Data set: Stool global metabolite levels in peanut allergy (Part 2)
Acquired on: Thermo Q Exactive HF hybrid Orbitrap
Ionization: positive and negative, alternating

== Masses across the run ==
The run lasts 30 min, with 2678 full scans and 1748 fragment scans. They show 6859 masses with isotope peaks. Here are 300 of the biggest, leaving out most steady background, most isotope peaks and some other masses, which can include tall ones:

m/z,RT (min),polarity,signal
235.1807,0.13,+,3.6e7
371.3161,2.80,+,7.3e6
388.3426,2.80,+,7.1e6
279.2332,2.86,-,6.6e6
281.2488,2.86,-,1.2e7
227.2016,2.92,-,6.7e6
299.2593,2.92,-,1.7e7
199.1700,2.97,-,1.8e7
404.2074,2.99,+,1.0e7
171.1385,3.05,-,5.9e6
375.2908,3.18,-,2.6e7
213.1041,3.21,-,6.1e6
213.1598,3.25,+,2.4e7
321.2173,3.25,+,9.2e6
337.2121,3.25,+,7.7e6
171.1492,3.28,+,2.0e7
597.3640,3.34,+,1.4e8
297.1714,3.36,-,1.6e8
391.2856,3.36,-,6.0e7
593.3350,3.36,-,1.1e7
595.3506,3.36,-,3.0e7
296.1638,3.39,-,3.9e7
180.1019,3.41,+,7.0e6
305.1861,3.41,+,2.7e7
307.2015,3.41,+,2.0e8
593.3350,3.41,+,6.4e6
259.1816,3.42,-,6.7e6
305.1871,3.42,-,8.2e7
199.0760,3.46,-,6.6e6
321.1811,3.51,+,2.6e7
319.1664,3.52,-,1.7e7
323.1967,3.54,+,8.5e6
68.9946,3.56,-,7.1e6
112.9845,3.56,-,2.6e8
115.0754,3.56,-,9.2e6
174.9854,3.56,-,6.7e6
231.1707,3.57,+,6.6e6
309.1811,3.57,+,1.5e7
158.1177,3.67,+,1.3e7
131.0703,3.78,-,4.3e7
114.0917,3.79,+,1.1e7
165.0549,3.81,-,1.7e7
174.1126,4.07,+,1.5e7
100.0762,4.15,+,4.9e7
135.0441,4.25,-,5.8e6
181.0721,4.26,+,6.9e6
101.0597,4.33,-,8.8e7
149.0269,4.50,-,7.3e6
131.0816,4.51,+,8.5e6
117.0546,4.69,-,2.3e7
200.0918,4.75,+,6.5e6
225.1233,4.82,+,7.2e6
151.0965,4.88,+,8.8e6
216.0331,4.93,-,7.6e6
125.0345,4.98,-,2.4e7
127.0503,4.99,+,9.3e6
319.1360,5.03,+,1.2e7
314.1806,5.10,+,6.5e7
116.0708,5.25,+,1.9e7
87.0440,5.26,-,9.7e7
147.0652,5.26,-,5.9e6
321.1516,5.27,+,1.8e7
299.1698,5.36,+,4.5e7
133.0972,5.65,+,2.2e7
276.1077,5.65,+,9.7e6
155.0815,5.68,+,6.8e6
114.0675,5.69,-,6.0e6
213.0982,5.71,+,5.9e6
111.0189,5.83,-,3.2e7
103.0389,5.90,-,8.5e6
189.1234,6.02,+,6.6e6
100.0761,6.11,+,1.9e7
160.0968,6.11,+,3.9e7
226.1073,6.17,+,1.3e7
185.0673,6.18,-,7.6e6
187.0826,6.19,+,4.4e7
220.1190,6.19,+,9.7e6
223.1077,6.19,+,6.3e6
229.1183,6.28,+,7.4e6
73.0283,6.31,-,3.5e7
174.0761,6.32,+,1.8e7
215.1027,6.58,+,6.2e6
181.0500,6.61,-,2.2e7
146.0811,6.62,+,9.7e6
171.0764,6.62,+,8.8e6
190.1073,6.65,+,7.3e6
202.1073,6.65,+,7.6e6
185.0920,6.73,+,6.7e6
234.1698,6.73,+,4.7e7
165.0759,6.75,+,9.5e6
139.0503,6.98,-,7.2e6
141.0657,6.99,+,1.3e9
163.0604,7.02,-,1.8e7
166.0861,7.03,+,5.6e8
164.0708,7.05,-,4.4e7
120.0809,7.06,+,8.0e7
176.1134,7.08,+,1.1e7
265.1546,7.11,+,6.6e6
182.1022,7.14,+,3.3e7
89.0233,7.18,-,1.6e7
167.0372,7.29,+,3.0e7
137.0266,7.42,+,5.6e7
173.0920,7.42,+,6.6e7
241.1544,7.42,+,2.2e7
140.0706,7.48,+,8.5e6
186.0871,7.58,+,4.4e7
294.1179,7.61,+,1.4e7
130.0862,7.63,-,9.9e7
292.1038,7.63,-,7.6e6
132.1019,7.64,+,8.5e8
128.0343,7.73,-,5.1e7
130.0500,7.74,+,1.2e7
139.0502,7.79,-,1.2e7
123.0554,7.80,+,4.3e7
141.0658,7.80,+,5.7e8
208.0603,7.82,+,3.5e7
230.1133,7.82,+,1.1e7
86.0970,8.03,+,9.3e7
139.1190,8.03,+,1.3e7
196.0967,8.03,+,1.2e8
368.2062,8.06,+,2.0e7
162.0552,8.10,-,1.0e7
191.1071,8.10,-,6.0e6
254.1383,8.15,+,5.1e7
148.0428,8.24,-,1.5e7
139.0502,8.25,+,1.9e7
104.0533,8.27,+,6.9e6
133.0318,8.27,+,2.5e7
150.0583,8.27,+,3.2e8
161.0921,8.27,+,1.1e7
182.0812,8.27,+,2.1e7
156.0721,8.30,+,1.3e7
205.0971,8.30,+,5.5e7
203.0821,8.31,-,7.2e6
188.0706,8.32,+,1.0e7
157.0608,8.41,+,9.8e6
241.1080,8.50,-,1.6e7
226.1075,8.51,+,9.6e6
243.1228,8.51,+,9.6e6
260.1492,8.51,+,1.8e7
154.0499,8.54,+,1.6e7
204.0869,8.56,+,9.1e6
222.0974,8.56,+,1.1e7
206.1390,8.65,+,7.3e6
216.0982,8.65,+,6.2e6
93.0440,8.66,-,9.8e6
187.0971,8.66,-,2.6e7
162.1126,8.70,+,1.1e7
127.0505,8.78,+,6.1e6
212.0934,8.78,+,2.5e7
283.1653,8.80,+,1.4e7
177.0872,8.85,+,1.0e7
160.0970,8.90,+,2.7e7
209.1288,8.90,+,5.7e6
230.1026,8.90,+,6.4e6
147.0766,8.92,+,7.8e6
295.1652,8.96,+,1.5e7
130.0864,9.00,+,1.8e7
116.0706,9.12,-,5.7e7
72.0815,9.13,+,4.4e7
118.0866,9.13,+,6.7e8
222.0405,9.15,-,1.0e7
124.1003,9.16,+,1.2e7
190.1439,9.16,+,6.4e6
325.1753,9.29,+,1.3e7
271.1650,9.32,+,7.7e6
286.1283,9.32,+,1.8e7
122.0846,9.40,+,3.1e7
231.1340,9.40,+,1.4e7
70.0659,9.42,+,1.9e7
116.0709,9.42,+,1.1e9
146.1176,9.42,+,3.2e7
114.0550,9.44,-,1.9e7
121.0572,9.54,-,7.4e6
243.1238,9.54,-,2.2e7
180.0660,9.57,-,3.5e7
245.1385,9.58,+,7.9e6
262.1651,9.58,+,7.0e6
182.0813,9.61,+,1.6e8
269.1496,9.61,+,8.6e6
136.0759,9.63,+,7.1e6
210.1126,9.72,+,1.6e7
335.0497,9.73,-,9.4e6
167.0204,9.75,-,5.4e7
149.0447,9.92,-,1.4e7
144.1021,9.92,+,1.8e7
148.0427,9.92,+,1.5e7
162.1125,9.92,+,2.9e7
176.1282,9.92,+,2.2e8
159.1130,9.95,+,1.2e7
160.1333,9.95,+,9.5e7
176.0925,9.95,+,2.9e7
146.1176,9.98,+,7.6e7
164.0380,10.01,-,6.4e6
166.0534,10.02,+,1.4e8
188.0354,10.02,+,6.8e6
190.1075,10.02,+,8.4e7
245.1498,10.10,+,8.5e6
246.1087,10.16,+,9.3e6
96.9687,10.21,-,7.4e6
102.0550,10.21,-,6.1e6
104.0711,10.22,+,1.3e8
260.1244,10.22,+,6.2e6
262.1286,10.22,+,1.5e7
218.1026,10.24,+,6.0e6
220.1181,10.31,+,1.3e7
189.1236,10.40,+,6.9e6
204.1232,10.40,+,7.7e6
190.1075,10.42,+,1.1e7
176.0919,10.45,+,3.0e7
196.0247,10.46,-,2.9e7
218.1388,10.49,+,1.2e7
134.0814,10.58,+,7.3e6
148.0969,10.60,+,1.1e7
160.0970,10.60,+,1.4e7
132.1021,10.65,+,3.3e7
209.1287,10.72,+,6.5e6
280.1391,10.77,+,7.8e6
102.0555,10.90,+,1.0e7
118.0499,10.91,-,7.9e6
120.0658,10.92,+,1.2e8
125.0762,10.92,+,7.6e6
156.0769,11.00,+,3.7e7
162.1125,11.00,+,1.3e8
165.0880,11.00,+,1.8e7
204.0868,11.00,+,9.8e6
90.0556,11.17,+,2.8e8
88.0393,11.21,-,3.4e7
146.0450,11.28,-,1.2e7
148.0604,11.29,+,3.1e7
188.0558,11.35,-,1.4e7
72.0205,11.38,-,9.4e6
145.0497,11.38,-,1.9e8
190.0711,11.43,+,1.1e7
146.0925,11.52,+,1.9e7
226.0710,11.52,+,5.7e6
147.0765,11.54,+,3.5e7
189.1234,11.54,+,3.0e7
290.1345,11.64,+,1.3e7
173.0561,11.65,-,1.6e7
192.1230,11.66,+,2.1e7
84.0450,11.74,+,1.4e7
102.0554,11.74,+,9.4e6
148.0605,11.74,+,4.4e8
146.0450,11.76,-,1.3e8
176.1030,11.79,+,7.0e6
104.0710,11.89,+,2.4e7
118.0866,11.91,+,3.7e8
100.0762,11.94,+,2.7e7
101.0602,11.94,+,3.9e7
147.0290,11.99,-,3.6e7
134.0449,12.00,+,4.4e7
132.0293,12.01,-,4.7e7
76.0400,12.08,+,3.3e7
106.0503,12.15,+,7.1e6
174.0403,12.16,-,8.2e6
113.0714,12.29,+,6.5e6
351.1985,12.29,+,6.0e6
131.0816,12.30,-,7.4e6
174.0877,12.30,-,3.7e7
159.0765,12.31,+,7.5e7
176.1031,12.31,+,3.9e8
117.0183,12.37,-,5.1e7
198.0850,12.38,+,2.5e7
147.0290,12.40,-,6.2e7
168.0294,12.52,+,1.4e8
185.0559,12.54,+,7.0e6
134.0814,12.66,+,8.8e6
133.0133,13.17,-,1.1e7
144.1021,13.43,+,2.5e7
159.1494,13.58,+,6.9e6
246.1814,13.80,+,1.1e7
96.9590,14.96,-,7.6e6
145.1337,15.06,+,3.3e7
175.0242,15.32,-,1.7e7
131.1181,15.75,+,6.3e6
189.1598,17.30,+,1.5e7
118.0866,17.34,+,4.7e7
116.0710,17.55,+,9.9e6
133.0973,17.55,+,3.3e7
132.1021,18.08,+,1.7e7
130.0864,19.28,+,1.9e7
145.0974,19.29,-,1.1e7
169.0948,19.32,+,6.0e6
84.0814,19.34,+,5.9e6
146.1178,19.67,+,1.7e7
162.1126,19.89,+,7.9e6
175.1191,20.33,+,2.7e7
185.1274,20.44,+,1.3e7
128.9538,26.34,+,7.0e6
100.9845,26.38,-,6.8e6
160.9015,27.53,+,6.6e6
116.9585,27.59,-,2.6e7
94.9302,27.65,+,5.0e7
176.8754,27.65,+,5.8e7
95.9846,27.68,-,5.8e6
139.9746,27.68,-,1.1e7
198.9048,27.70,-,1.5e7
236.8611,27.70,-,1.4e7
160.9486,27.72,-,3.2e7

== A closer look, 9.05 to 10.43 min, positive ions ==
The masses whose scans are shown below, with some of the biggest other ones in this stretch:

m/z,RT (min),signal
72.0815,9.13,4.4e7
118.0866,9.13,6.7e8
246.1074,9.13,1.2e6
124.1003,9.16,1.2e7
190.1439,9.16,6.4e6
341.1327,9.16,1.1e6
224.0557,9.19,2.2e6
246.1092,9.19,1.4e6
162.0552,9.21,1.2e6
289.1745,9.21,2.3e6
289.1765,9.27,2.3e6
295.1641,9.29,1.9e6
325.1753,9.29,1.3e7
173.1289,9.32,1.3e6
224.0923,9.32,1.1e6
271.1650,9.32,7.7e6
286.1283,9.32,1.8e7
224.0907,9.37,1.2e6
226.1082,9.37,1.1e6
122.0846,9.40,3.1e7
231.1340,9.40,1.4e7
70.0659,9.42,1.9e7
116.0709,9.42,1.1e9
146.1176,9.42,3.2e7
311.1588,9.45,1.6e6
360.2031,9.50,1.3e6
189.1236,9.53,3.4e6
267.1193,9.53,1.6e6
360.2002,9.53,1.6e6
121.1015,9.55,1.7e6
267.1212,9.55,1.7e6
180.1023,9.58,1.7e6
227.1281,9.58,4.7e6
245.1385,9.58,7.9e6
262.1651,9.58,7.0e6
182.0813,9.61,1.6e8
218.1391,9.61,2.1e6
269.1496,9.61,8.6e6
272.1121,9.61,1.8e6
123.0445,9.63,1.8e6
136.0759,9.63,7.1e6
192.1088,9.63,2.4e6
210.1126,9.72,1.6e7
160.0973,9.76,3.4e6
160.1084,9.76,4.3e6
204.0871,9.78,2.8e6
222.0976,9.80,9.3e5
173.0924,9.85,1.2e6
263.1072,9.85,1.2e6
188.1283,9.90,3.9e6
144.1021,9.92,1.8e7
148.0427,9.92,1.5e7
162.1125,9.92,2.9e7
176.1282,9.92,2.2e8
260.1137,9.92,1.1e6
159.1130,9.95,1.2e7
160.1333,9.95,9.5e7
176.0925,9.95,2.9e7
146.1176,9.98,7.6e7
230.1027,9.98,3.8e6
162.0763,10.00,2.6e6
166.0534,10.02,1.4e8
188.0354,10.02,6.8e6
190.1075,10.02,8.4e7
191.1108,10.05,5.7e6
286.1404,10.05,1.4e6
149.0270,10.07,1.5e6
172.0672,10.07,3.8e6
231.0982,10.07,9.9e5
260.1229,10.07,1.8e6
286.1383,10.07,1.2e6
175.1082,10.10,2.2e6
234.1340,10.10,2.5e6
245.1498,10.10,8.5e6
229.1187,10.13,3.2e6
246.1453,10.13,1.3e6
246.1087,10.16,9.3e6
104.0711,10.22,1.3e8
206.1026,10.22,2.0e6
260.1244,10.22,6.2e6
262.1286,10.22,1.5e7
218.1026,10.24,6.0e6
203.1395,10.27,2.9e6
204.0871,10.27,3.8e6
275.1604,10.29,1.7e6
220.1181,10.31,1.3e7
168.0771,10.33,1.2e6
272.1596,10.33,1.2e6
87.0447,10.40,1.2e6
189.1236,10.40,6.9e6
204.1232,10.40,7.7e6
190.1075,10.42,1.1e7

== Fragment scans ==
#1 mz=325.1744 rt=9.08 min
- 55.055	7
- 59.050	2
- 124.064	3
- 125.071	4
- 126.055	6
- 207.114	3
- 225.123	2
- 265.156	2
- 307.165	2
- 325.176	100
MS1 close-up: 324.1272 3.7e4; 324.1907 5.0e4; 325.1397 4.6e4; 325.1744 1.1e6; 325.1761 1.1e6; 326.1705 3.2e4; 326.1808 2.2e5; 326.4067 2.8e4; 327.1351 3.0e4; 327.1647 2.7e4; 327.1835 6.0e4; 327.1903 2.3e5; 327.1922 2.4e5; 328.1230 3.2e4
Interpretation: Formula candidates: C16H25N2O5+ 0.81. The first would be C16H24N2O5 as [M+H]+. Under C16H25N2O5+: fragments: 307.165 C16H23N2O4+, 265.156 C14H21N2O3+, 225.123 C11H17N2O3+, 207.114 C11H15N2O2+, 126.055 C6H8NO2+, 125.071 C6H9N2O+, 59.050 C3H7O+, 55.055 C4H7+. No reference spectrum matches. The spectrum may be mixed.

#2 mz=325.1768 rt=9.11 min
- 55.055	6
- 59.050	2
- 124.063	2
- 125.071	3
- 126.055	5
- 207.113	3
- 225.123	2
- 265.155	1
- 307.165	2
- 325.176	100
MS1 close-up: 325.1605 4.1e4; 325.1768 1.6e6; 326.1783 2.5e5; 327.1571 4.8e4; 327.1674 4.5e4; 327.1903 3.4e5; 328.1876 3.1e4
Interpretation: Best ion formula, uncertain: C16H25N2O5+. The call may need more than this one scan.
Peak formulas, by exact mass: 55.055 C4H7+; 59.050 C3H7O+; 124.063 C6H8N2O+•; 125.071 C6H9N2O+; 126.055 C6H8NO2+; 207.113 C11H15N2O2+; 225.123 C11H17N2O3+; 265.155 C14H21N2O3+ (C2H4O2 lost); 307.165 C16H23N2O4+ (H2O lost); 325.176 precursor

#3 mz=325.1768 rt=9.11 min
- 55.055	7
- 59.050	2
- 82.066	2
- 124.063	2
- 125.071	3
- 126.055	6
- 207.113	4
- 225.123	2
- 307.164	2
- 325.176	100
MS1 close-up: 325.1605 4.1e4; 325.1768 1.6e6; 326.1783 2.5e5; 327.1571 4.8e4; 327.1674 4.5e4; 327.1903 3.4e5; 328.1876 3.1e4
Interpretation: Best ion formula, uncertain: C16H25N2O5+. The call may need more than this one scan.
Peak formulas, by exact mass: 55.055 C4H7+; 59.050 C3H7O+; 82.066 C5H8N+; 124.063 C6H8N2O+•; 125.071 C6H9N2O+; 126.055 C6H8NO2+; 207.113 C11H15N2O2+; 225.123 C11H17N2O3+; 307.164 C16H23N2O4+ (H2O lost); 325.176 precursor

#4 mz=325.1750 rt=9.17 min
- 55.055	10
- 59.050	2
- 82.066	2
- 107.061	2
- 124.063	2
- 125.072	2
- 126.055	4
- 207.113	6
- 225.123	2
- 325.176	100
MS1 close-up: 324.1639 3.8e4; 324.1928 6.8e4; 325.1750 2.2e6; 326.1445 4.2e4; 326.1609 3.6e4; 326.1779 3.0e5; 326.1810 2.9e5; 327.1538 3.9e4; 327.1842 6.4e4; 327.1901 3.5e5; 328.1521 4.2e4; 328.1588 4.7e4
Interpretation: Best ion formula, uncertain: C16H25N2O5+. The call may need more than this one scan.
Peak formulas, by exact mass: 55.055 C4H7+; 59.050 C3H7O+; 82.066 C5H8N+; 107.061 C6H7N2+; 124.063 C6H8N2O+•; 125.072 C6H9N2O+; 126.055 C6H8NO2+; 207.113 C11H15N2O2+; 225.123 C11H17N2O3+; 325.176 precursor

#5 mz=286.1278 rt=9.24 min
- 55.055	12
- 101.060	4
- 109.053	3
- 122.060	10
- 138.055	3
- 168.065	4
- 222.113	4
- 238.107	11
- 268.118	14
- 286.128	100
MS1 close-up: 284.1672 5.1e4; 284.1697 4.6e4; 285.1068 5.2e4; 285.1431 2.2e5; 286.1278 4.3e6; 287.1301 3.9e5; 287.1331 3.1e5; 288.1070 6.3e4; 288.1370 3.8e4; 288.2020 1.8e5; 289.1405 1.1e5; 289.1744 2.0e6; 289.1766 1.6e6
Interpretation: Formula C13H19NO6 ([M+H]+), rings plus double bonds: 5. No structure assigned.
Peak formulas, by exact mass: 55.055 C4H7+; 101.060 C5H9O2+; 109.053 C6H7NO+•; 122.060 C7H8NO+; 138.055 C7H8NO2+; 168.065 C8H10NO3+; 222.113 C12H16NO3+ (CH2O2 + H2O lost); 238.107 C12H16NO4+ (CH4O2 lost); 268.118 C13H18NO5+ (H2O lost); 286.128 precursor

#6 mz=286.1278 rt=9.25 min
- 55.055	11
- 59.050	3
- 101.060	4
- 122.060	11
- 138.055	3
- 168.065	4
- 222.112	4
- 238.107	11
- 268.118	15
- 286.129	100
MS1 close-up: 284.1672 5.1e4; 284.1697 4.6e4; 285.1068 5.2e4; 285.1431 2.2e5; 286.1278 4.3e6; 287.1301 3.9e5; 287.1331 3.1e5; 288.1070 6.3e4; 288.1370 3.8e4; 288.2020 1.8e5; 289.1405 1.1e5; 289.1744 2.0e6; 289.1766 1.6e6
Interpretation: Formula C13H19NO6 ([M+H]+), rings plus double bonds: 5. No structure assigned.
Peak formulas, by exact mass: 55.055 C4H7+; 59.050 C3H7O+; 101.060 C5H9O2+; 122.060 C7H8NO+; 138.055 C7H8NO2+; 168.065 C8H10NO3+; 222.112 C12H16NO3+ (CH2O2 + H2O lost); 238.107 C12H16NO4+ (CH4O2 lost); 268.118 C13H18NO5+ (H2O lost); 286.129 precursor

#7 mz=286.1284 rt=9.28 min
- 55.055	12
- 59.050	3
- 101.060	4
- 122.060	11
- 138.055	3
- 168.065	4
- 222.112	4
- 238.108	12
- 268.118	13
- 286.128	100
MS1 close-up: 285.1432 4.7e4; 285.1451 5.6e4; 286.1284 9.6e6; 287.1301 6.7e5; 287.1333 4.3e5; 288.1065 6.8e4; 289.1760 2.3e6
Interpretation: Formula C13H19NO6 ([M+H]+), rings plus double bonds: 5. No structure assigned.
Peak formulas, by exact mass: 55.055 C4H7+; 59.050 C3H7O+; 101.060 C5H9O2+; 122.060 C7H8NO+; 138.055 C7H8NO2+; 168.065 C8H10NO3+; 222.112 C12H16NO3+ (CH2O2 + H2O lost); 238.108 C12H16NO4+ (CH4O2 lost); 268.118 C13H18NO5+ (H2O lost); 286.128 precursor

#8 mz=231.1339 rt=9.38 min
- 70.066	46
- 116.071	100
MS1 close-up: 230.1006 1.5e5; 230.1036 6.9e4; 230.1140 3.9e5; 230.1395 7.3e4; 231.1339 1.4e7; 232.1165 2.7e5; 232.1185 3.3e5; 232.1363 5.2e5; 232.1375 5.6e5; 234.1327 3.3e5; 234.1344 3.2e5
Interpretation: The ion is C10H19N2O4+.
Peak formulas, by exact mass: 70.066 C4H8N+; 116.071 C5H10NO2+

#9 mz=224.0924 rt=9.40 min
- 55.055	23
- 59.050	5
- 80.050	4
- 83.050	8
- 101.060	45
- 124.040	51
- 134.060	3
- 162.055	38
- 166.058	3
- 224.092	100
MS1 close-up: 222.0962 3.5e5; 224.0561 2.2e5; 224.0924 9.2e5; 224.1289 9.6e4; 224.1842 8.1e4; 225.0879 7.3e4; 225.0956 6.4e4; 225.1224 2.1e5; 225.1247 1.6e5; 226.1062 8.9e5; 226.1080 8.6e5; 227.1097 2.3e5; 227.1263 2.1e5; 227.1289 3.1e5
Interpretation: Ion C11H14NO4+, likely [M]+ of C11H14NO4; structure open. Class: Pyridines and derivatives.
Structure candidates for C11H14NO4 [M]+, most likely first: O=C(O)CCCC[n+]1cccc(C(=O)O)c1 (in silico), p=0.21; not listed, p=0.79
Peak formulas, by exact mass: 55.055 C4H7+; 59.050 C3H7O+; 80.050 C5H6N+; 83.050 C5H7O+; 101.060 C5H9O2+; 124.040 C6H6NO2+; 134.060 C8H8NO+ (C3H6O3 lost); 162.055 C9H8NO2+ (C2H6O2 lost); 224.092 precursor

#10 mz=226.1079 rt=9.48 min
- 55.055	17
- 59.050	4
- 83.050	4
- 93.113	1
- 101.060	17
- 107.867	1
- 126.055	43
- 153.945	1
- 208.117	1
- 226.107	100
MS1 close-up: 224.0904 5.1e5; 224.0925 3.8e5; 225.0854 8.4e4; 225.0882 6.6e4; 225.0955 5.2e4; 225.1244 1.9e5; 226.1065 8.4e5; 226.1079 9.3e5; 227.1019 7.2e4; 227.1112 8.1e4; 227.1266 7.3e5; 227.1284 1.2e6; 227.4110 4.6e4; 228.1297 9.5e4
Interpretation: Ion C11H16NO4+, likely [M+H]+ of C11H15NO4; structure open.
Structure candidates for C11H15NO4 [M+H]+, most likely first: 5-(3-hydroxy-2-methyl-4-oxo-1-pyridinyl)pentanoic acid, Cc1c(O)c(=O)ccn1CCCCC(=O)O, p=0.17; Cc1cc(O)cc(=O)n1CCCCC(=O)O (in silico), p=0.06; not listed, p=0.77
Peak formulas, by exact mass: 55.055 C4H7+; 59.050 C3H7O+; 83.050 C5H7O+; 101.060 C5H9O2+; 126.055 C6H8NO2+; 226.107 precursor

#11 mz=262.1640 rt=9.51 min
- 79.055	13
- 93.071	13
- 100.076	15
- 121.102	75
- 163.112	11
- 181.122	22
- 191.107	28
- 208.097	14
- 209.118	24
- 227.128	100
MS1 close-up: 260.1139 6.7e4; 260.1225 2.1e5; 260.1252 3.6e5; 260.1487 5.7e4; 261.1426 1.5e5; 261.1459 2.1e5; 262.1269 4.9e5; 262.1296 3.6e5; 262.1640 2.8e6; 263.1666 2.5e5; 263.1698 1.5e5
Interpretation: Ion C12H24NO5+, likely [M+NH4]+ of C12H20O5; structure open.
Peak formulas, by exact mass: 79.055 C6H7+; 93.071 C7H9+; 121.102 C9H13+; 163.112 C11H15O+; 181.122 C11H17O2+; 191.107 C12H15O2+; 209.118 C12H17O3+ (2 H2O + NH3 lost); 227.128 C12H19O4+ (H2O + NH3 lost)

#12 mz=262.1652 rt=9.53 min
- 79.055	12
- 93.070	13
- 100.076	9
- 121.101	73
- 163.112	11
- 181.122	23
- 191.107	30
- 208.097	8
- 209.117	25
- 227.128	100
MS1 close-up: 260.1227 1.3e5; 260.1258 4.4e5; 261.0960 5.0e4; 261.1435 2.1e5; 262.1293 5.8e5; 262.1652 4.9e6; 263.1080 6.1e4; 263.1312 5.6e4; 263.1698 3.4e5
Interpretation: The ion is C12H24NO5+.
Peak formulas, by exact mass: 79.055 C6H7+; 93.070 C7H9+; 121.101 C9H13+; 163.112 C11H15O+; 181.122 C11H17O2+; 191.107 C12H15O2+; 209.117 C12H17O3+ (2 H2O + NH3 lost); 227.128 C12H19O4+ (H2O + NH3 lost)

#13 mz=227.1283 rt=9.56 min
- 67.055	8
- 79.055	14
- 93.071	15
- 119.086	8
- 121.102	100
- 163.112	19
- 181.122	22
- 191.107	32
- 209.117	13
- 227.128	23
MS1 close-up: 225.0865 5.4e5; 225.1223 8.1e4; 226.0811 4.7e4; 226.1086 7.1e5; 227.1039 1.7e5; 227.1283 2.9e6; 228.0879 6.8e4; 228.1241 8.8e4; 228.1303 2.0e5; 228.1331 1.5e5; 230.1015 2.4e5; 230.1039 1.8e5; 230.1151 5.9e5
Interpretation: Comes out with scan 11, and together they fit one molecule, C12H20O5, as [M+NH4]+ there and [M+H-H2O]+ here. The ion is then C12H19O4+.
Peak formulas, by exact mass: 67.055 C5H7+; 79.055 C6H7+; 93.071 C7H9+; 119.086 C9H11+; 121.102 C9H13+; 163.112 C11H15O+ (CH2O2 + H2O lost); 181.122 C11H17O2+ (CH2O2 lost); 191.107 C12H15O2+ (2 H2O lost); 209.117 C12H17O3+ (H2O lost); 227.128 precursor

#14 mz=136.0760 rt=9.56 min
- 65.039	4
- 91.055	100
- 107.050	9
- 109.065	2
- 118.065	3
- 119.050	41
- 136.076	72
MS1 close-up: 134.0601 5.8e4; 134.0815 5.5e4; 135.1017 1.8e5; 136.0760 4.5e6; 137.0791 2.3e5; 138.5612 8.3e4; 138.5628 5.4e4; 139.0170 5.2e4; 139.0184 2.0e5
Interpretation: The ion is C8H10NO+.
Peak formulas, by exact mass: 65.039 C5H5+ (C3H5NO lost); 91.055 C7H7+ (CH3NO lost); 107.050 C7H7O+ (CH3N lost); 119.050 C8H7O+ (NH3 lost); 136.076 precursor

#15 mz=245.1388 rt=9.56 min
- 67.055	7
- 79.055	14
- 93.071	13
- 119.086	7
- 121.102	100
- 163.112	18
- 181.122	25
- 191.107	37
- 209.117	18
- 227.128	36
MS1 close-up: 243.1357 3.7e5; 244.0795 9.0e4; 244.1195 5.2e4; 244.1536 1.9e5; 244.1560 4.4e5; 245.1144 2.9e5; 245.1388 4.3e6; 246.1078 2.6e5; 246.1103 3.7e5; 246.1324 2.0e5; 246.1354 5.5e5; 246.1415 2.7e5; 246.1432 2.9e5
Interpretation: Comes out with scan 11, and the two masses fit one molecule, C12H20O5, as [M+NH4]+ there and [M+H]+ here. That would make the ion C12H21O5+.
Peak formulas, by exact mass: 67.055 C5H7+; 79.055 C6H7+; 93.071 C7H9+; 119.086 C9H11+; 121.102 C9H13+; 163.112 C11H15O+; 181.122 C11H17O2+ (CH2O2 + H2O lost); 191.107 C12H15O2+ (3 H2O lost); 209.117 C12H17O3+ (2 H2O lost); 227.128 C12H19O4+ (H2O lost)

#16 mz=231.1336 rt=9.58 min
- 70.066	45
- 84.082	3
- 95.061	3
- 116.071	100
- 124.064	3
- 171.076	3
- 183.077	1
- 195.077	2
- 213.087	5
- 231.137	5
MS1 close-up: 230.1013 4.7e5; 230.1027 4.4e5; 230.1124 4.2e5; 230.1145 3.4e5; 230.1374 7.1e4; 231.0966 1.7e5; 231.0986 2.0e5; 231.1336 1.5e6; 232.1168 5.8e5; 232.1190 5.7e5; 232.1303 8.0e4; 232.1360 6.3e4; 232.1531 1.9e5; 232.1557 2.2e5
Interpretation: The ion is C10H19N2O4+. Class: Carboxylic acids and derivatives.
Peak formulas, by exact mass: 70.066 C4H8N+; 116.071 C5H10NO2+

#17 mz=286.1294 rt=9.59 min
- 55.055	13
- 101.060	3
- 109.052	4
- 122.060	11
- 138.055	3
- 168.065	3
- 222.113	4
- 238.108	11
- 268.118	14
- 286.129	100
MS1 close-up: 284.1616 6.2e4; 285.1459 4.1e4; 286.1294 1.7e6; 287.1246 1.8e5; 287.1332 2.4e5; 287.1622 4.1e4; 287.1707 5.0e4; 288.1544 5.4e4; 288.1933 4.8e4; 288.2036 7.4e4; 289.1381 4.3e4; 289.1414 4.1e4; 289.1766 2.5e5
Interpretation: The ion is C13H20NO6+. A better scan would help confirm this.
Peak formulas, by exact mass: 55.055 C4H7+; 101.060 C5H9O2+; 109.052 C6H7NO+•; 122.060 C7H8NO+; 138.055 C7H8NO2+; 168.065 C8H10NO3+; 222.113 C12H16NO3+ (CH2O2 + H2O lost); 238.108 C12H16NO4+ (CH4O2 lost); 268.118 C13H18NO5+ (H2O lost); 286.129 precursor

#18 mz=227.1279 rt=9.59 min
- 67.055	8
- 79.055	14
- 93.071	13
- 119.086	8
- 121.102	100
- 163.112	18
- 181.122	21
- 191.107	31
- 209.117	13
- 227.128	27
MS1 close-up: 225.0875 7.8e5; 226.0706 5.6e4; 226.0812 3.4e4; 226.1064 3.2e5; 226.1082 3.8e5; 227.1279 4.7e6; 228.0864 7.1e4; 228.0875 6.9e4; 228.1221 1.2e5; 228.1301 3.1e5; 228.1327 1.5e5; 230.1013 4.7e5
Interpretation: Elutes with scan 11, and together they fit one molecule, C12H20O5, as [M+NH4]+ there and [M+H-H2O]+ here. So this ion is probably C12H19O4+.
Peak formulas, by exact mass: 67.055 C5H7+; 79.055 C6H7+; 93.071 C7H9+; 119.086 C9H11+; 121.102 C9H13+; 163.112 C11H15O+ (CH2O2 + H2O lost); 181.122 C11H17O2+ (CH2O2 lost); 191.107 C12H15O2+ (2 H2O lost); 209.117 C12H17O3+ (H2O lost); 227.128 precursor

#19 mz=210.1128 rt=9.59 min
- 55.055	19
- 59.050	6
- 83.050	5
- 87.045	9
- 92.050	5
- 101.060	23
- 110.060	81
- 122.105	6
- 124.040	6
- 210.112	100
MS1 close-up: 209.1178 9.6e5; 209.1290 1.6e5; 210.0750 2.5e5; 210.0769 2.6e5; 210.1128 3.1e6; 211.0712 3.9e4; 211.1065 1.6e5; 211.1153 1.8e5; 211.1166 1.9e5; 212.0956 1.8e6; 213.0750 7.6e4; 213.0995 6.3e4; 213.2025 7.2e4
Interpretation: The ion is C11H16NO3+.
Peak formulas, by exact mass: 55.055 C4H7+; 59.050 C3H7O+; 83.050 C5H7O+; 87.045 C4H7O2+; 92.050 C6H6N+; 101.060 C5H9O2+; 110.060 C6H8NO+; 124.040 C6H6NO2+ (C5H10O lost); 210.112 precursor

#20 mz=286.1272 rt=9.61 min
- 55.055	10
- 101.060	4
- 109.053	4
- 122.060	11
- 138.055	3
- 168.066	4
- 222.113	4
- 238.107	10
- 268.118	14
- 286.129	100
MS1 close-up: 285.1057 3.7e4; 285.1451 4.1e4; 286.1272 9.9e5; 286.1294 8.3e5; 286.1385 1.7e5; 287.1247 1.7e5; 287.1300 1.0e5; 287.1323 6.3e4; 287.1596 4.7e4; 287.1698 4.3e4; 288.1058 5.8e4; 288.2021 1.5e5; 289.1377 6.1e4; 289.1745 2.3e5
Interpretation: Best ion formula, uncertain: C11H21NNaO6+. Another ion of the same compound would help confirm this. The spectrum may be mixed.
Peak formulas, by exact mass: 55.055 C4H7+; 101.060 C5H9O2+; 109.053 C6H7NO+•; 122.060 C7H8NO+; 138.055 C7H8NO2+; 168.066 C8H10NO3+; 268.118 C11H19NNaO5+ (H2O lost); 286.129 precursor

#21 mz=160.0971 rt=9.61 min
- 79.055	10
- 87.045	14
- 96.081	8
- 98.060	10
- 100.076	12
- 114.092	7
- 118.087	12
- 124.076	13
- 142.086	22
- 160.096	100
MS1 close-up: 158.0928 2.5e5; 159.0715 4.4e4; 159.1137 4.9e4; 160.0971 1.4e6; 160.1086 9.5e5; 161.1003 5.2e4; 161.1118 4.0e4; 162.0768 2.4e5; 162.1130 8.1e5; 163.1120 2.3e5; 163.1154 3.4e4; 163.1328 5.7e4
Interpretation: Ion C7H14NO3+, likely [M+H]+ of C7H13NO3; structure open.
Structure candidates for C7H13NO3 [M+H]+, most likely first: CC(=O)CNCCCC(=O)O, p=0.07; 8-azabicyclo[3.2.1]octane-1,2,7-triol, OC1CCC2CC(O)C1(O)N2, p=0.03; not listed, p=0.90
Peak formulas, by exact mass: 79.055 C6H7+; 87.045 C4H7O2+ (C3H7NO lost); 96.081 C6H10N+ (CH2O2 + H2O lost); 98.060 C5H8NO+ (C2H6O2 lost); 100.076 C5H10NO+ (C2H4O2 lost); 114.092 C6H12NO+ (CH2O2 lost); 118.087 C5H12NO2+ (C2H2O lost); 124.076 C7H10NO+ (2 H2O lost); 142.086 C7H12NO2+ (H2O lost); 160.096 precursor

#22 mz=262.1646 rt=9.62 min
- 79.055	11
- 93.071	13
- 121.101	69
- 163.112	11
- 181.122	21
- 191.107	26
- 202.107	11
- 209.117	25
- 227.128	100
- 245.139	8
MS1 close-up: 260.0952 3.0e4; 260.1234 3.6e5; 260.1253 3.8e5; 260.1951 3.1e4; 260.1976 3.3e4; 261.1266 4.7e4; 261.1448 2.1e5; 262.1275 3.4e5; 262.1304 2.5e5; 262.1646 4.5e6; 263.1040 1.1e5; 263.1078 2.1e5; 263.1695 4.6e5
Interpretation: The ion is C12H24NO5+.
Peak formulas, by exact mass: 79.055 C6H7+; 93.071 C7H9+; 121.101 C9H13+; 163.112 C11H15O+; 181.122 C11H17O2+; 191.107 C12H15O2+; 202.107 C9H16NO4+ (C3H8O lost); 209.117 C12H17O3+ (2 H2O + NH3 lost); 227.128 C12H19O4+ (H2O + NH3 lost); 245.139 C12H21O5+ (NH3 lost)

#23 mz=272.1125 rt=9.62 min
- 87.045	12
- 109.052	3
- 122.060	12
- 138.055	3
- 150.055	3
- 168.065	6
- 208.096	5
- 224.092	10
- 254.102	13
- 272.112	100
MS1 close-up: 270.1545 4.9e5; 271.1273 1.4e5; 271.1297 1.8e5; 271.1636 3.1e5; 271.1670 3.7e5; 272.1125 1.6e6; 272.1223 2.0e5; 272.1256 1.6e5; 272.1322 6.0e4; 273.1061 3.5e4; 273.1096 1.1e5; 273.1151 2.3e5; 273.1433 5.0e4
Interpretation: Best ion formula, uncertain: C12H18NO6+.
Peak formulas, by exact mass: 87.045 C4H7O2+; 109.052 C6H7NO+•; 122.060 C7H8NO+; 138.055 C7H8NO2+; 150.055 C8H8NO2+; 168.065 C8H10NO3+; 208.096 C11H14NO3+ (CH2O2 + H2O lost); 224.092 C11H14NO4+ (CH4O2 lost); 254.102 C12H16NO5+ (H2O lost); 272.112 precursor

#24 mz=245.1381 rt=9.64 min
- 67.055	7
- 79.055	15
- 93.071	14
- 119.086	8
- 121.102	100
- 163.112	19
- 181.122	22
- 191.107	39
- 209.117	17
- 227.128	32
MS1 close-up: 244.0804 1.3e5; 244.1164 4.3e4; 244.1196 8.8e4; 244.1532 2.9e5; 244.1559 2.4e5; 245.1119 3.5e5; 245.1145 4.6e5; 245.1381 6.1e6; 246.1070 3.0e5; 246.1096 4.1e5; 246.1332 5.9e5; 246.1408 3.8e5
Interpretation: Appears at about the same time as scan 11, and the two masses fit one molecule, C12H20O5, as [M+NH4]+ there and [M+H]+ here. The ion is then C12H21O5+.
Peak formulas, by exact mass: 67.055 C5H7+; 79.055 C6H7+; 93.071 C7H9+; 119.086 C9H11+; 121.102 C9H13+; 163.112 C11H15O+; 181.122 C11H17O2+ (CH2O2 + H2O lost); 191.107 C12H15O2+ (3 H2O lost); 209.117 C12H17O3+ (2 H2O lost); 227.128 C12H19O4+ (H2O lost)

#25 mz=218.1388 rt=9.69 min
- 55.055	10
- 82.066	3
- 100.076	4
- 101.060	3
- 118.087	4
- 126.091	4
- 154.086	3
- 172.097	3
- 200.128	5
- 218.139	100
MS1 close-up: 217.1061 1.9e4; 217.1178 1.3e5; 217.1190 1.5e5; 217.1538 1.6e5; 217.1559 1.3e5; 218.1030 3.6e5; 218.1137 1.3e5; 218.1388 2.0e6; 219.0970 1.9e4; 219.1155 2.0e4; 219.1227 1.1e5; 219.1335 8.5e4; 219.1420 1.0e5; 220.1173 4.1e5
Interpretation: The ion is C10H20NO4+.
Peak formulas, by exact mass: 55.055 C4H7+; 82.066 C5H8N+; 100.076 C5H10NO+; 101.060 C5H9O2+; 118.087 C5H12NO2+; 126.091 C7H12NO+ (C3H8O3 lost); 154.086 C8H12NO2+; 172.097 C8H14NO3+ (C2H6O lost); 200.128 C10H18NO3+ (H2O lost); 218.139 precursor

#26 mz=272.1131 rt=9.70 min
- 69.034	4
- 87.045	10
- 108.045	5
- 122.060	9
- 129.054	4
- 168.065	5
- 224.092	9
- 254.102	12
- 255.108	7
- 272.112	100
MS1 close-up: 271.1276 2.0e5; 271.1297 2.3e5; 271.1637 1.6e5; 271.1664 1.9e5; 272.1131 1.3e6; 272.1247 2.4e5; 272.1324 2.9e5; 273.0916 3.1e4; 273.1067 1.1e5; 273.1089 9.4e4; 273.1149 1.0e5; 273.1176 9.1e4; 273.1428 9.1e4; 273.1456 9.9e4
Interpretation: Best ion formula, uncertain: C12H18NO6+.
Peak formulas, by exact mass: 69.034 C4H5O+; 87.045 C4H7O2+; 108.045 C6H6NO+; 122.060 C7H8NO+; 129.054 C6H9O3+; 168.065 C8H10NO3+; 224.092 C11H14NO4+ (CH4O2 lost); 254.102 C12H16NO5+ (H2O lost); 272.112 precursor

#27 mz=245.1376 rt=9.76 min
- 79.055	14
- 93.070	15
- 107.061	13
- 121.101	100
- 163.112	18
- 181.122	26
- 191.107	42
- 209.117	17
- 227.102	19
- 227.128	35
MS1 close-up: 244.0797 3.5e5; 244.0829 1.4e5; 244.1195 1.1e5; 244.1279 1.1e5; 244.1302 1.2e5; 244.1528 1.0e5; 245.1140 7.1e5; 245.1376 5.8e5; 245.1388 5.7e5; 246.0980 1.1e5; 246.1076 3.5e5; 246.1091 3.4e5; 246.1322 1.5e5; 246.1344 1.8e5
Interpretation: This mass peaks at the same time as that of scan 11, and together they fit one molecule, C12H20O5, as [M+NH4]+ there and [M+H]+ here. So this ion is probably C12H21O5+.
Peak formulas, by exact mass: 79.055 C6H7+; 93.070 C7H9+; 121.101 C9H13+; 163.112 C11H15O+; 181.122 C11H17O2+ (CH2O2 + H2O lost); 191.107 C12H15O2+ (3 H2O lost); 209.117 C12H17O3+ (2 H2O lost); 227.128 C12H19O4+ (H2O lost)

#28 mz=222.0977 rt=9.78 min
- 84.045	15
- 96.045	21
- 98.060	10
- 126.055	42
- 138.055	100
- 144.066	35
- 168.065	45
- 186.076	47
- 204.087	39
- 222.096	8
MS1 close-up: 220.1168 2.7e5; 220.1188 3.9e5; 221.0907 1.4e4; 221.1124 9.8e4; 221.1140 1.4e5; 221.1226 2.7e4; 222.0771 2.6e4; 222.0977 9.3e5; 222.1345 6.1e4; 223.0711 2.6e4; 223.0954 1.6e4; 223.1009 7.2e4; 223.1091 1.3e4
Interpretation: C8H15NO6, seen as [M+H]+. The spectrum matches N-acetylglucosamine, OCC1OC(O)C(NC(C)=O)C(O)C1O (MSI level 2). The spectrum does not separate it from N-Acetyl-D-Mannosamine (CC(=O)NC(C=O)C(O)C(O)C(O)CO).
Peak formulas, by exact mass: 84.045 C4H6NO+; 96.045 C5H6NO+; 98.060 C5H8NO+; 126.055 C6H8NO2+; 138.055 C7H8NO2+; 144.066 C6H10NO3+ (C2H6O3 lost); 168.065 C8H10NO3+ (3 H2O lost); 186.076 C8H12NO4+ (2 H2O lost); 204.087 C8H14NO5+ (H2O lost); 222.096 precursor

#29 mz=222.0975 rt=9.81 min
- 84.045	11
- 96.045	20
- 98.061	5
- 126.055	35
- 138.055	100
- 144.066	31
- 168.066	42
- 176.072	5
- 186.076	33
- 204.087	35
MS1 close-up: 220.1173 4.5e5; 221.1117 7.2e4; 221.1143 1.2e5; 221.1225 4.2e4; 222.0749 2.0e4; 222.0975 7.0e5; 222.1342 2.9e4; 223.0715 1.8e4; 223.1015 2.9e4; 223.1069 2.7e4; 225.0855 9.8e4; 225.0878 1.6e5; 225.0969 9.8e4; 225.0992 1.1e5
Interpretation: [M+H]+ of N-acetylglucosamine (C8H15NO6); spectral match. CC(=O)NC1C(O)OC(CO)C(O)C1O The spectrum does not separate it from N-Acetyl-D-Mannosamine (CC(=O)NC(C=O)C(O)C(O)C(O)CO).
Peak formulas, by exact mass: 84.045 C4H6NO+; 96.045 C5H6NO+; 98.061 C5H8NO+; 126.055 C6H8NO2+; 138.055 C7H8NO2+; 144.066 C6H10NO3+ (C2H6O3 lost); 168.066 C8H10NO3+ (3 H2O lost); 186.076 C8H12NO4+ (2 H2O lost); 204.087 C8H14NO5+ (H2O lost)

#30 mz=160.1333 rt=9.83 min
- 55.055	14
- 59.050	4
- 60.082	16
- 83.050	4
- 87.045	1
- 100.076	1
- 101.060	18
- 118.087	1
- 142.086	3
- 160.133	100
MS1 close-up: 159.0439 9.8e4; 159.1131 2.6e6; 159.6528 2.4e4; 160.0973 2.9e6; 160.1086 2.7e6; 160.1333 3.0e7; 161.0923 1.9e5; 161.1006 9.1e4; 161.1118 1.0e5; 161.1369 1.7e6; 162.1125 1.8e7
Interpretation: The ion is C8H18NO2+.
Peak formulas, by exact mass: 55.055 C4H7+; 59.050 C3H7O+; 60.082 C3H10N+; 83.050 C5H7O+; 87.045 C4H7O2+ (C4H11N lost); 100.076 C5H10NO+ (C3H8O lost); 101.060 C5H9O2+ (C3H9N lost); 118.087 C5H12NO2+ (C3H6 lost); 160.133 precursor

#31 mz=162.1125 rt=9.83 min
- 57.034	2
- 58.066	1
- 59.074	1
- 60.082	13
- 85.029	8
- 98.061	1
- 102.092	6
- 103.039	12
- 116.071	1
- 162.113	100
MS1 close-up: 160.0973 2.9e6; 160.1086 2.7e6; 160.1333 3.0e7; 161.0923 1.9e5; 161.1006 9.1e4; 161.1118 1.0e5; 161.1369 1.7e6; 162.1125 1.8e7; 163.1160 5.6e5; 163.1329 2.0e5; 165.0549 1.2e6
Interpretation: The ion is C7H16NO3+. Class: Organonitrogen compounds.
Peak formulas, by exact mass: 57.034 C3H5O+; 58.066 C3H8N+; 60.082 C3H10N+; 85.029 C4H5O2+; 98.061 C5H8NO+; 102.092 C5H12NO+ (C2H4O2 lost); 103.039 C4H7O3+ (C3H9N lost); 116.071 C5H10NO2+ (C2H6O lost); 162.113 precursor

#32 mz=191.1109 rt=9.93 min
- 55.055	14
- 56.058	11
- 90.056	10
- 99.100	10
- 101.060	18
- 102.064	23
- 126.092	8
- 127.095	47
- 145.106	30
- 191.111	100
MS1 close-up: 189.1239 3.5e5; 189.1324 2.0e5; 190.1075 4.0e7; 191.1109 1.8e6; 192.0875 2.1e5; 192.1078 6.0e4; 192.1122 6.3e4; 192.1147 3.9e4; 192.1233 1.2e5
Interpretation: The ion is C8H16NO4+. The selected precursor is its M+1 isotope peak.

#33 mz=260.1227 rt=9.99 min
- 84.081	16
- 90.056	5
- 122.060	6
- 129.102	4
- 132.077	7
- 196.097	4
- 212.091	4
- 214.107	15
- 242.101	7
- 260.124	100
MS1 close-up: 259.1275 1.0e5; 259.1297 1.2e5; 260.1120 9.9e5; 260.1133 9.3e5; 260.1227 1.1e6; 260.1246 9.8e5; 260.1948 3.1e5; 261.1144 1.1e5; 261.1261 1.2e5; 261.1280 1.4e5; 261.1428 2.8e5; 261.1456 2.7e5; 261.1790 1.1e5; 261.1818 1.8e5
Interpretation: Best ion formula, uncertain: C10H18N3O5+. A better scan would help confirm this. The spectrum may be mixed.
Peak formulas, by exact mass: 84.081 C5H10N+; 90.056 C3H8NO2+; 122.060 C7H8NO+; 129.102 C6H13N2O+; 132.077 C4H10N3O2+; 260.124 precursor

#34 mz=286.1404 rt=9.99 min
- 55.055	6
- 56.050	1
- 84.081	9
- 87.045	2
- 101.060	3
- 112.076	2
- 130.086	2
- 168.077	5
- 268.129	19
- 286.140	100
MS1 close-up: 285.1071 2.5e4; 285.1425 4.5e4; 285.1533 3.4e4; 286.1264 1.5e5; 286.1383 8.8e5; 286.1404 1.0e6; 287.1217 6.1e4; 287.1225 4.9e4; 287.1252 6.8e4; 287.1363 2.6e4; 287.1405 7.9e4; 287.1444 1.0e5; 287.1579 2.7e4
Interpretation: The ion is C12H20N3O5+.
Peak formulas, by exact mass: 55.055 C4H7+; 56.050 C3H6N+; 84.081 C5H10N+; 87.045 C4H7O2+; 101.060 C5H9O2+; 112.076 C6H10NO+; 130.086 C6H12NO2+; 168.077 C7H10N3O2+; 268.129 C12H18N3O4+ (H2O lost); 286.140 precursor

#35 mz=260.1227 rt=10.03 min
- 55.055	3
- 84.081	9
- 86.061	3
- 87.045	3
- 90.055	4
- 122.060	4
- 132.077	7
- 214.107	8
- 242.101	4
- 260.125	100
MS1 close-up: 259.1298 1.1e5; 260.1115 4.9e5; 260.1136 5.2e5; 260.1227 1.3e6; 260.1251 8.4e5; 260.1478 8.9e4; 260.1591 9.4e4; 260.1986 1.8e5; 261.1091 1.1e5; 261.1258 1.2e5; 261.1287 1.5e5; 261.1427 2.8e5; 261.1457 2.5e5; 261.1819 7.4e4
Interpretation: Best ion formula, uncertain: C10H18N3O5+. A better scan would help confirm this. The spectrum may be mixed.
Peak formulas, by exact mass: 55.055 C4H7+; 84.081 C5H10N+; 86.061 C4H8NO+; 87.045 C4H7O2+; 90.055 C3H8NO2+; 122.060 C7H8NO+; 132.077 C4H10N3O2+; 260.125 precursor

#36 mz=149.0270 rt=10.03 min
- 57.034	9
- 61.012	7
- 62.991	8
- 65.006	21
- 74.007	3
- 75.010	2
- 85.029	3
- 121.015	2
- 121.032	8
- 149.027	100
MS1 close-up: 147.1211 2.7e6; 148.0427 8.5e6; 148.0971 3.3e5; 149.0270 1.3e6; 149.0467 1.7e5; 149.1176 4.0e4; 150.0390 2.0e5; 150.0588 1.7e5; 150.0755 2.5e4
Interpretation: The ion is C5H9O3S+.
Peak formulas, by exact mass: 57.034 C3H5O+ (C2H4O2S lost); 61.012 C2H5S+ (C3H4O3 lost); 62.991 CH3OS+ (C4H6O2 lost); 65.006 CH5OS+ (C4H4O2 lost); 85.029 C4H5O2+ (CH4OS lost); 121.032 C4H9O2S+ (CO lost); 149.027 precursor

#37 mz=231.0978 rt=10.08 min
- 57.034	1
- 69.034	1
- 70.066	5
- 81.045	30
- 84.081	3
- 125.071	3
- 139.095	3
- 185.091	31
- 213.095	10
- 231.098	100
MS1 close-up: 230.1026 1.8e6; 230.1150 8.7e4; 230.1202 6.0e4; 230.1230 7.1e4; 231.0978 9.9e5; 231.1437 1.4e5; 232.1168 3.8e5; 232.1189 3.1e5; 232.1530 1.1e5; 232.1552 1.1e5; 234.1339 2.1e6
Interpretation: By mass alone: 84.081 C5H10N+, 81.045 C4H5N2+, 70.066 C4H8N+. Often a marker: 70.066 (proline immonium); isomers are possible. Formula: undetermined. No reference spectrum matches.

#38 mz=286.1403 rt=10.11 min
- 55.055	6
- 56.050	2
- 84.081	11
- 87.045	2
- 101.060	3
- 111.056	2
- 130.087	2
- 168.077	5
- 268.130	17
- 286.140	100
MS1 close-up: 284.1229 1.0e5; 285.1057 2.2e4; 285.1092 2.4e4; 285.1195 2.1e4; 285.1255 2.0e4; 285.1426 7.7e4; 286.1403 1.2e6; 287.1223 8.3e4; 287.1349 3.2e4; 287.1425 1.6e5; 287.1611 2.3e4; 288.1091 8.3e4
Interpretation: The ion is C12H20N3O5+.
Peak formulas, by exact mass: 55.055 C4H7+; 56.050 C3H6N+; 84.081 C5H10N+; 87.045 C4H7O2+; 101.060 C5H9O2+; 111.056 C5H7N2O+; 130.087 C6H12NO2+; 168.077 C7H10N3O2+; 268.130 C12H18N3O4+ (H2O lost); 286.140 precursor

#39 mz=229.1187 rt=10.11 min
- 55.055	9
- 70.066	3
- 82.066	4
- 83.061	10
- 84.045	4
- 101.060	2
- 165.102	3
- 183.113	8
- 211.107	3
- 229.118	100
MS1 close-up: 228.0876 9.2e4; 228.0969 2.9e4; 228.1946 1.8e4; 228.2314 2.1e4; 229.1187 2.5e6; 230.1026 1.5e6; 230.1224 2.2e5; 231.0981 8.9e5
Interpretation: Ion C10H17N2O4+, likely [M+H]+ of C10H16N2O4; structure open.
Peak formulas, by exact mass: 55.055 C4H7+; 70.066 C4H8N+; 82.066 C5H8N+; 83.061 C4H7N2+; 84.045 C4H6NO+; 101.060 C5H9O2+; 165.102 C9H13N2O+ (CH2O2 + H2O lost); 183.113 C9H15N2O2+ (CH2O2 lost); 211.107 C10H15N2O3+ (H2O lost); 229.118 precursor

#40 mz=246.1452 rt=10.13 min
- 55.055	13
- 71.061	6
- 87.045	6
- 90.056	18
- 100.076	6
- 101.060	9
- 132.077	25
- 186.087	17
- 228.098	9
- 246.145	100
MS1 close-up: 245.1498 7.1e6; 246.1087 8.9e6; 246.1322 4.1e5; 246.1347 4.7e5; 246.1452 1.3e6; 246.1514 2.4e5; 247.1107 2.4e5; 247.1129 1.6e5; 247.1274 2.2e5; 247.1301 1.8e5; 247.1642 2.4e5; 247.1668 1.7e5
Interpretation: Ion C10H20N3O4+, likely [M+NH4]+ of C10H16N2O4; structure open. Class: Carboxylic acids and derivatives. Another ion of the same compound would help confirm this. The spectrum may be mixed.
Peak formulas, by exact mass: 55.055 C4H7+; 71.061 C3H7N2+; 87.045 C4H7O2+; 90.056 C3H8NO2+; 100.076 C5H10NO+; 101.060 C5H9O2+; 132.077 C4H10N3O2+; 186.087 C7H12N3O3+ (C3H8O lost); 246.145 precursor

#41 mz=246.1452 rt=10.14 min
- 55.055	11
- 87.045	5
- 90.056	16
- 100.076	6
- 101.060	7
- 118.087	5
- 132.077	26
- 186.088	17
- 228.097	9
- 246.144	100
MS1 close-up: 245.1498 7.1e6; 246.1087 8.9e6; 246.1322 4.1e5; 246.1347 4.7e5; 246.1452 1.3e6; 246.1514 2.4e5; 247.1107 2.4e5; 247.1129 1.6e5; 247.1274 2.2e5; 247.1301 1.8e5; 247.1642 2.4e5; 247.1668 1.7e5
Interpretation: Ion C10H20N3O4+, likely [M+NH4]+ of C10H16N2O4; structure open. Another ion of the same compound would help confirm this. The spectrum may be mixed.
Peak formulas, by exact mass: 55.055 C4H7+; 87.045 C4H7O2+; 90.056 C3H8NO2+; 100.076 C5H10NO+; 101.060 C5H9O2+; 118.087 C5H12NO2+; 132.077 C4H10N3O2+; 186.088 C7H12N3O3+ (C3H8O lost); 246.144 precursor

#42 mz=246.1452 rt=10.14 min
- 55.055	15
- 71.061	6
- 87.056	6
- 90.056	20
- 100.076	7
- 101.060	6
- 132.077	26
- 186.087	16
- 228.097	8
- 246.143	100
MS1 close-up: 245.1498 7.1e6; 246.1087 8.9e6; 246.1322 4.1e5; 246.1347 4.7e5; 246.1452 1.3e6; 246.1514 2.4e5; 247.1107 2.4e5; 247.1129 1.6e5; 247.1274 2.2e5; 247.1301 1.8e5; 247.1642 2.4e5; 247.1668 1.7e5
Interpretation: Ion C10H20N3O4+, likely [M+NH4]+ of C10H16N2O4; structure open. Class: Carboxylic acids and derivatives. Another ion of the same compound would help confirm this. The spectrum may be mixed.
Peak formulas, by exact mass: 55.055 C4H7+; 71.061 C3H7N2+; 87.056 C3H7N2O+; 90.056 C3H8NO2+; 100.076 C5H10NO+; 101.060 C5H9O2+; 132.077 C4H10N3O2+; 186.087 C7H12N3O3+ (C3H8O lost); 246.143 precursor

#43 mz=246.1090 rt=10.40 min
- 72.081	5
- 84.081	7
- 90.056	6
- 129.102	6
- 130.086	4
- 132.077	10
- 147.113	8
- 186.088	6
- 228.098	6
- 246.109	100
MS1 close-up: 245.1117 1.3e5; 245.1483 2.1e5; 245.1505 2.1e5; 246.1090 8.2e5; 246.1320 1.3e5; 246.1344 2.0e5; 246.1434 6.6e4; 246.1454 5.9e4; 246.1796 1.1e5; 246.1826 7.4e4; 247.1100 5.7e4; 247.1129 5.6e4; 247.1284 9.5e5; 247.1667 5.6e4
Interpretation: Best formula C9H15N3O5 as [M+H]+; not identified further.
Peak formulas, by exact mass: 72.081 C4H10N+; 84.081 C5H10N+; 90.056 C3H8NO2+; 129.102 C6H13N2O+; 130.086 C6H12NO2+; 132.077 C4H10N3O2+; 147.113 C6H15N2O2+ (C3HNO3 lost); 186.088 C7H12N3O3+ (C2H4O2 lost); 228.098 C9H14N3O4+ (H2O lost); 246.109 precursor

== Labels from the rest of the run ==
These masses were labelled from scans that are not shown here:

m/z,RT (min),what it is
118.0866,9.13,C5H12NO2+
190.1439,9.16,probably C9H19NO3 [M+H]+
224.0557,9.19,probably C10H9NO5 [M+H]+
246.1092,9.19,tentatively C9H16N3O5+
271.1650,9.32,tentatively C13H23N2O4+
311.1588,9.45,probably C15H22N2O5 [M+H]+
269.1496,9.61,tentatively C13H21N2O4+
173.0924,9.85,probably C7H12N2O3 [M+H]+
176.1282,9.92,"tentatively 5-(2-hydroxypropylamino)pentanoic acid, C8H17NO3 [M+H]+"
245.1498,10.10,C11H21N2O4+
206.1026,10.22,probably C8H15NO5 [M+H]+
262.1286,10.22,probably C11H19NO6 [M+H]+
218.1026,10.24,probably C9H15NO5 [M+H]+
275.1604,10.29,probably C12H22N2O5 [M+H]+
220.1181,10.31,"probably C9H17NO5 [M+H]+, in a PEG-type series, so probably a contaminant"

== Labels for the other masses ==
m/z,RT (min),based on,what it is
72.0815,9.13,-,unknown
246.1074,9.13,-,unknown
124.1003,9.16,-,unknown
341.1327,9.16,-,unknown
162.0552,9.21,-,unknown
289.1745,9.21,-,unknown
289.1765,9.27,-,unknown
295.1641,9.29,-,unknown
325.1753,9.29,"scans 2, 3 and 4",tentatively C16H25N2O5+
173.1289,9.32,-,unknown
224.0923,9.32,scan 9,probably C11H14NO4 [M]+
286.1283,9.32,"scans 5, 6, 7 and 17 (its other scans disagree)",probably C13H19NO6 [M+H]+
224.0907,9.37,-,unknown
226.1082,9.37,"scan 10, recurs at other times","probably C11H15NO4 [M+H]+ (perhaps background, or a peak's tail)"
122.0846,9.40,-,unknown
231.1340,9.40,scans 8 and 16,C10H19N2O4+
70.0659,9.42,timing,probably an in-source fragment of the molecule that gives 231.1340 (C10H19N2O4+)
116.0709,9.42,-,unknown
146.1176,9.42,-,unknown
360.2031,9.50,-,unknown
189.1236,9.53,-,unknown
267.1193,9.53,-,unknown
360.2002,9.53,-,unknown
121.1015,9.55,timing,probably an in-source fragment of the molecule that gives 245.1385 (C12H20O5)
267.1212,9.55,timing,probably [M+Na]+ of the molecule that gives 245.1385 (C12H20O5)
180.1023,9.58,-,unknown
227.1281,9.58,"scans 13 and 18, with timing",probably [M+H-H2O]+ of the molecule that gives 245.1385 (C12H20O5)
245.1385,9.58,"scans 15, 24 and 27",probably C12H20O5 [M+H]+
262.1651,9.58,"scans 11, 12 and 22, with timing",probably [M+NH4]+ of the molecule that gives 245.1385 (C12H20O5)
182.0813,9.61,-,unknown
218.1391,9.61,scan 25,C10H20NO4+
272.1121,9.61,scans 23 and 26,tentatively C12H18NO6+
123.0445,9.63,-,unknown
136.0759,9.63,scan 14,C8H10NO+
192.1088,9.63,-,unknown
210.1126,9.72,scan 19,C11H16NO3+
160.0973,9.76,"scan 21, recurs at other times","probably C7H13NO3 [M+H]+ (perhaps background, or a peak's tail)"
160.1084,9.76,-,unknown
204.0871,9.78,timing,probably [M+H-H2O]+ of the molecule that gives 222.0976 (putatively N-acetylglucosamine or an isomer)
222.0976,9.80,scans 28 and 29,"putatively N-acetylglucosamine or an isomer, C8H15NO6 [M+H]+"
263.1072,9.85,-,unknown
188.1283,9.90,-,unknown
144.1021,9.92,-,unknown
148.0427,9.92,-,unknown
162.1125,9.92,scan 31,C7H16NO3+
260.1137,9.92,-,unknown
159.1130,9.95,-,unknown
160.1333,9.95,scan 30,C8H18NO2+
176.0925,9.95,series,"probably an ethoxylated polymer, one of a series with steps of C2H4O"
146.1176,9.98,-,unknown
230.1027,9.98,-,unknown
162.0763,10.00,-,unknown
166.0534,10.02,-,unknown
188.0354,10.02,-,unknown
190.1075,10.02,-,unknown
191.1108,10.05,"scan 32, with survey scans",probably an isotope peak of 190.1075
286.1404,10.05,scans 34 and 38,C12H20N3O5+
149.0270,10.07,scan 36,C5H9O3S+
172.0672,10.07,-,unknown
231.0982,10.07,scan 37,unknown
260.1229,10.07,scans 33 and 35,tentatively C10H18N3O5+ (the spectrum may be mixed)
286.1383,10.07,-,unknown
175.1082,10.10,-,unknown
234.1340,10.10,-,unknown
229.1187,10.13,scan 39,probably C10H16N2O4 [M+H]+
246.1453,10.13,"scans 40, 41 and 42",probably C10H16N2O4 [M+NH4]+ (the spectrum may be mixed)
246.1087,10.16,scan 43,probably C9H15N3O5 [M+H]+
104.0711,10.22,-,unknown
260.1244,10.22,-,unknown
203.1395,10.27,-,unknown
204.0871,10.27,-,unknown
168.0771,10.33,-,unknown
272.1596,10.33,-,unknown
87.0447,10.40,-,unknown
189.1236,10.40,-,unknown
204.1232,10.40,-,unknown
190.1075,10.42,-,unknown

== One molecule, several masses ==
- At 9.58 min, 5 masses probably come from one molecule, C12H20O5: 245.1385 [M+H]+, 267.1212 [M+Na]+, 262.1651 [M+NH4]+, 227.1281 [M+H-H2O]+ and 121.1015 fragment.
- At 9.80 min, 2 masses probably come from one molecule, putatively N-acetylglucosamine or an isomer (C8H15NO6): 222.0976 [M+H]+ and 204.0871 [M+H-H2O]+.